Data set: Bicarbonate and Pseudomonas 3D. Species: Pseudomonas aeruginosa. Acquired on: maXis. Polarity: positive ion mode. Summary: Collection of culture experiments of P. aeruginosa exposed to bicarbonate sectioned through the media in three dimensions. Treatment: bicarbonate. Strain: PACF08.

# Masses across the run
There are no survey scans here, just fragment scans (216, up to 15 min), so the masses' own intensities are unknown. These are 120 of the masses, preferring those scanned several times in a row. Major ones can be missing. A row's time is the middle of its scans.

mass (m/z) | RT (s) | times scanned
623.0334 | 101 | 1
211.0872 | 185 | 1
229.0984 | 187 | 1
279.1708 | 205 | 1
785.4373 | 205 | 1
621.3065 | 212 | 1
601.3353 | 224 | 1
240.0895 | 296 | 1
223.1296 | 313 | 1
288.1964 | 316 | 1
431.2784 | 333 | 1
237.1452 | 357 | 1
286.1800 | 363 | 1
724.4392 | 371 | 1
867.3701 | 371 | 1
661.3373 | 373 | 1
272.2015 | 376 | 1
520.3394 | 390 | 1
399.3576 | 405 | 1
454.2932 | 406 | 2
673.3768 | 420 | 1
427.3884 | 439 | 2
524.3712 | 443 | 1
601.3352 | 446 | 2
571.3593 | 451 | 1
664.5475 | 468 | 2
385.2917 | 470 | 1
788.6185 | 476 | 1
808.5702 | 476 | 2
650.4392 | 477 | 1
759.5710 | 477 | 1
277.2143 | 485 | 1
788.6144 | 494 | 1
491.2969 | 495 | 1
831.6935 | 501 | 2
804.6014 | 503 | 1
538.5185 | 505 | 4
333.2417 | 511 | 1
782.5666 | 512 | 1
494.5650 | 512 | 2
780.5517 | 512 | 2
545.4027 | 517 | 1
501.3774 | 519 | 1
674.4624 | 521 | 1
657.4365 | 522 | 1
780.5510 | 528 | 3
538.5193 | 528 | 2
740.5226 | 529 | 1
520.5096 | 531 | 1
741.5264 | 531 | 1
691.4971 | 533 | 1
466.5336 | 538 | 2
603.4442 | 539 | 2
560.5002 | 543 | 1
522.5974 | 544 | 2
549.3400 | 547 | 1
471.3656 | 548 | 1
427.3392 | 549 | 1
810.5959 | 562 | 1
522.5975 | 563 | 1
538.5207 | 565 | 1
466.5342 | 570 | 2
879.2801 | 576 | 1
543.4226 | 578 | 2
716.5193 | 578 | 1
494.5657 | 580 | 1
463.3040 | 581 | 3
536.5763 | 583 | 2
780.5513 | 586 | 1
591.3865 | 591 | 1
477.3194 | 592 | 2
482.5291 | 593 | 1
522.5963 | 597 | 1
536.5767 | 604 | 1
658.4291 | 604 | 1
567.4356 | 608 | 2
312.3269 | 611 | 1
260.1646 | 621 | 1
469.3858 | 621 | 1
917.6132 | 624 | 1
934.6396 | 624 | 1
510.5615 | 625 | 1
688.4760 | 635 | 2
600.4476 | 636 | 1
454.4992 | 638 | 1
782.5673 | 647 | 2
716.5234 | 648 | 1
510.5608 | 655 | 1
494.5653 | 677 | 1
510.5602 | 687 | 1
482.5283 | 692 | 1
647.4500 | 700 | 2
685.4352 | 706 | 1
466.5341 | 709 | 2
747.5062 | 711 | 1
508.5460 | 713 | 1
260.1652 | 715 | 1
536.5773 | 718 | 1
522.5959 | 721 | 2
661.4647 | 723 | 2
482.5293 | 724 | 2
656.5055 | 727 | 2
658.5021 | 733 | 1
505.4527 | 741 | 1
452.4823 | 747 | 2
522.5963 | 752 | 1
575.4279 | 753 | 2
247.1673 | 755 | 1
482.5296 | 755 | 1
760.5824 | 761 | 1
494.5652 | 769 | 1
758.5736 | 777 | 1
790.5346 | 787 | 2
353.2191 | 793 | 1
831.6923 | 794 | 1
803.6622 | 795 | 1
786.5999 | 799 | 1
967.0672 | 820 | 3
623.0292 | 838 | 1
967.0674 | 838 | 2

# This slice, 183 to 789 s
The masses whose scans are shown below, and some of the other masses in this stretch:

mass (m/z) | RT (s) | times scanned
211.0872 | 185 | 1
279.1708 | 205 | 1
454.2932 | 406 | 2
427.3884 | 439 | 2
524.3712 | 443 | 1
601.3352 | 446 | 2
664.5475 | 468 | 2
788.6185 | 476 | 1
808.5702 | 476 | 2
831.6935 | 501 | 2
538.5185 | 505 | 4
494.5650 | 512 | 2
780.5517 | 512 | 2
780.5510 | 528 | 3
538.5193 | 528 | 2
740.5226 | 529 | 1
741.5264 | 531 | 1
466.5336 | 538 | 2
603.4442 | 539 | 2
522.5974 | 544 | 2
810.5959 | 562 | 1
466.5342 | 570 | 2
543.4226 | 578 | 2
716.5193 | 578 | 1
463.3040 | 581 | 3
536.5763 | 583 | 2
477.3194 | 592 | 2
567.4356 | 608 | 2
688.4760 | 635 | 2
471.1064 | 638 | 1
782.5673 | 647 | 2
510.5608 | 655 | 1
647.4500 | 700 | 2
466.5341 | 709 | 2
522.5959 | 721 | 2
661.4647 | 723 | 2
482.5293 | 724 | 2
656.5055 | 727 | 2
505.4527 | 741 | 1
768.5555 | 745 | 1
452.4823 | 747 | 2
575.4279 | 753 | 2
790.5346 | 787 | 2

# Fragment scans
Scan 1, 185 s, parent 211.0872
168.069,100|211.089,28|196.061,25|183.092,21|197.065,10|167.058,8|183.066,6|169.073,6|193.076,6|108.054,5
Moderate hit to Pyocyanin, Cn1c2cccc(=O)c-2nc2ccccc21; C13H10N2O as [M+H]+. The formula is firmer than the structure. Class: Organoheterocyclic compounds / Diazanaphthalenes.
Annotated peaks: m/z 168.069 C11H8N2+•; m/z 183.092 C12H11N2+; m/z 193.076 C13H9N2+; m/z 196.061 C12H8N2O+•

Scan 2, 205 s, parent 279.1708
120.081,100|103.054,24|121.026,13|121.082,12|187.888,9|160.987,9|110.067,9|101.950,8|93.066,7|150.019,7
C15H23N2O3+; most likely C15H22N2O3 as [M+H]+. No structure assigned. Estimated probability 0.96. Class: Carboxylic acids and derivatives.
Annotated peaks: m/z 93.066 C2H9N2O2+; m/z 103.054 C8H7+; m/z 120.081 C8H10N+; m/z 150.019 C7H4NO3+

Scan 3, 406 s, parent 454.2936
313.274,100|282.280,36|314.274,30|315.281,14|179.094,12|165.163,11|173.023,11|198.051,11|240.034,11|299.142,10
[M+H]+ of LPE 16:0, C21H44NO7P (rule-based lipid annotation).
Annotated peaks: m/z 165.163 C12H21+; m/z 179.094 C10H13NO2+•; m/z 198.051 C5H13NO5P+; m/z 282.280 C18H36NO+; m/z 313.274 C19H37O3+

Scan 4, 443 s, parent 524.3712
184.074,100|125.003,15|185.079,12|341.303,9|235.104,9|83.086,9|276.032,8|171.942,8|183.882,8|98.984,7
The ion is C26H55NO7P+. Estimated probability 1.00. Class: Glycerophospholipids.
Annotated peaks: m/z 83.086 C6H11+; m/z 98.984 H4O4P+; m/z 184.074 C5H15NO4P+; m/z 341.303 C21H41O3+

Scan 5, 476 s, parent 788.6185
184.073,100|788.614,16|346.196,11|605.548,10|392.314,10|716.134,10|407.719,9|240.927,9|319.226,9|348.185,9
Fragments are those of a phosphatidylcholine. Mass fits PC 36:1, C44H86NO8P, as [M+H]+.
Annotated peaks: m/z 184.073 C5H15NO4P+; m/z 319.226 C20H31O3+; m/z 346.196 C13H33NO7P+; m/z 392.314 C24H42NO3+; m/z 605.548 C39H73O4+; m/z 788.614 precursor

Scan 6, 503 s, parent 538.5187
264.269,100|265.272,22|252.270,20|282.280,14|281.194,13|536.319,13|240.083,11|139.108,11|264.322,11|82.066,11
Level 3: Cer 18:1;O2/16:0 | C34H67NO3 | [M+H]+. Double-bond positions are not determined.
Annotated peaks: m/z 82.066 C5H8N+; m/z 252.270 C17H34N+; m/z 264.269 C18H34N+; m/z 282.280 C18H36NO+

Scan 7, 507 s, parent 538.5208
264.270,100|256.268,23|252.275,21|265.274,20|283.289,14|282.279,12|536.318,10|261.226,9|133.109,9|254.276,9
Lipid: Cer 18:1;O2/16:0 (C34H67NO3, [M+H]+).
Annotated peaks: m/z 264.270 C18H34N+; m/z 282.279 C18H36NO+

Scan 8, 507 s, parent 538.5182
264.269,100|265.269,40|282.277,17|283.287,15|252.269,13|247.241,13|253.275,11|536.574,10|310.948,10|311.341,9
Level 3: Cer 18:1;O2/16:0 | C34H67NO3 | [M+H]+.
Annotated peaks: m/z 247.241 C18H31+; m/z 252.269 C17H34N+; m/z 264.269 C18H34N+; m/z 282.277 C18H36NO+

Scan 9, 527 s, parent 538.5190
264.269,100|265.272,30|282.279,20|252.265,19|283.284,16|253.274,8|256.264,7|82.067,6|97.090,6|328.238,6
Cer 18:1;O2/16:0, C34H67NO3, [M+H]+; ceramide by its class-specific fragments.
Annotated peaks: m/z 256.264 C16H34NO+; m/z 264.269 C18H34N+; m/z 282.279 C18H36NO+

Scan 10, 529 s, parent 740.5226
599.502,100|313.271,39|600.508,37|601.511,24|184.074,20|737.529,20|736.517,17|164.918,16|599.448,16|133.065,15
The ion is C41H75NO8P+. Estimated probability 0.98. Class: Glycerophospholipids.
Annotated peaks: m/z 133.065 C9H9O+; m/z 184.074 C5H15NO4P+; m/z 313.271 C19H37O3+; m/z 599.502 C39H67O4+

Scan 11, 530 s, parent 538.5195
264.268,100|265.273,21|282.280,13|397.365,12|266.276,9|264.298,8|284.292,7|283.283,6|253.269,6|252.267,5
[M+H]+ of Cer 18:1;O2/16:0, C34H67NO3 (rule-based lipid annotation).
Annotated peaks: m/z 252.267 C17H34N+; m/z 264.268 C18H34N+; m/z 282.280 C18H36NO+; m/z 397.365 C25H49O3+

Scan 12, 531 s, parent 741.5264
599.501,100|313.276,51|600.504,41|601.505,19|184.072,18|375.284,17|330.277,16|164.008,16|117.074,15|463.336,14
Ion formula probably C41H75NO8P+. Estimated probability 0.90. Class: Glycerophospholipids. The selected precursor is its M+1 isotope peak.

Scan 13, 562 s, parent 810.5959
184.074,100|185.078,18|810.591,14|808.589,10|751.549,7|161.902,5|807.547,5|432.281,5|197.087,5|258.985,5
Likely the lipid PC 38:4 (C46H84NO8P, [M+H]+). Estimated probability 0.75.
Annotated peaks: m/z 184.074 C5H15NO4P+

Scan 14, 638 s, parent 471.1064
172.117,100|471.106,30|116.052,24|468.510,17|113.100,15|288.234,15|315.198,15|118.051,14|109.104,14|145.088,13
Candidate ion formulas, none certain: C19H23N2O10S+, score 0.09. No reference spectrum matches.

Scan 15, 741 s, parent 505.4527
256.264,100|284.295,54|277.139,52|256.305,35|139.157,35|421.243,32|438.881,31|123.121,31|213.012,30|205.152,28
No formula scored well. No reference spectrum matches.

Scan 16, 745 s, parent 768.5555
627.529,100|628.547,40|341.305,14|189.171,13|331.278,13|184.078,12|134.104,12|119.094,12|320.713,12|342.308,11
The ion is C43H79NO8P+. Estimated probability 0.98. Class: Glycerophospholipids.
Annotated peaks: m/z 341.305 C21H41O3+

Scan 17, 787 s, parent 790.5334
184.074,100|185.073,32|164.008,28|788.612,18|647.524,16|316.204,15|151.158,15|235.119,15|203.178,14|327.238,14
Ion formula probably C43H78NNaO8P+. Estimated probability 0.78. Class: Glycerophospholipids. Another ion of the same compound would help confirm this.
Annotated peaks: m/z 164.008 C2H8NNaO4P+; m/z 235.119 C13H17NO3+•

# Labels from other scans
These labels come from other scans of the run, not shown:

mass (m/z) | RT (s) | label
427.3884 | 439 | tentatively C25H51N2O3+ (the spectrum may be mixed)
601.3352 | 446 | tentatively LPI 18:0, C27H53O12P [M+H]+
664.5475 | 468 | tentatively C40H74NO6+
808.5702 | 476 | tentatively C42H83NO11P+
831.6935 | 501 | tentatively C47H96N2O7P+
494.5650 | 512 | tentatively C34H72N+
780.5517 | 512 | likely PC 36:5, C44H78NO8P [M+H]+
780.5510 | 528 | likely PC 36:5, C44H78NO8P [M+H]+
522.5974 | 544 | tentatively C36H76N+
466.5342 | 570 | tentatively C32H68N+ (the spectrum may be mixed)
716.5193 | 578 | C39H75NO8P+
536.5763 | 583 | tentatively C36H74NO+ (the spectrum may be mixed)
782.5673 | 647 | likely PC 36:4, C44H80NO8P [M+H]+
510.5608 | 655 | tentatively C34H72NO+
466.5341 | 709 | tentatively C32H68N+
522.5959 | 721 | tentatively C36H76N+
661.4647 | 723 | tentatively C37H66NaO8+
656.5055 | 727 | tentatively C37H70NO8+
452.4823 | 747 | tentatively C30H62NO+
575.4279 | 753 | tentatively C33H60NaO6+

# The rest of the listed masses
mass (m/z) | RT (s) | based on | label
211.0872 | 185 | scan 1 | tentatively Pyocyanin or an isomer, C13H10N2O [M+H]+
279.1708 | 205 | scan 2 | probably C15H22N2O3 [M+H]+
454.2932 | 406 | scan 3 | LPE 16:0, C21H44NO7P [M+H]+
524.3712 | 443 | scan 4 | C26H55NO7P+
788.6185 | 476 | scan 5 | PC 36:1, C44H86NO8P [M+H]+
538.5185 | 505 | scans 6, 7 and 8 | Cer 18:1;O2/16:0, C34H67NO3 [M+H]+
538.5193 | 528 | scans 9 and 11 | Cer 18:1;O2/16:0, C34H67NO3 [M+H]+
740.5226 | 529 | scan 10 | C41H75NO8P+
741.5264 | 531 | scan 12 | perhaps an isotope peak of C41H75NO8P+
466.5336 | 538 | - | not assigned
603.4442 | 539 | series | probably an ethoxylated polymer, in a series 44.026 Da apart in neutral mass
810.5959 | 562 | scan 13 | likely PC 38:4, C46H84NO8P [M+H]+
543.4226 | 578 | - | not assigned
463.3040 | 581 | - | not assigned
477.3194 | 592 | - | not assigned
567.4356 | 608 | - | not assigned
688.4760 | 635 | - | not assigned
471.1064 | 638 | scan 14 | not assigned
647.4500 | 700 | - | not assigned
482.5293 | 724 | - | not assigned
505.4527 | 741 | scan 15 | not assigned
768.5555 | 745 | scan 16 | C43H79NO8P+
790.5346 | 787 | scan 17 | tentatively C43H78NNaO8P+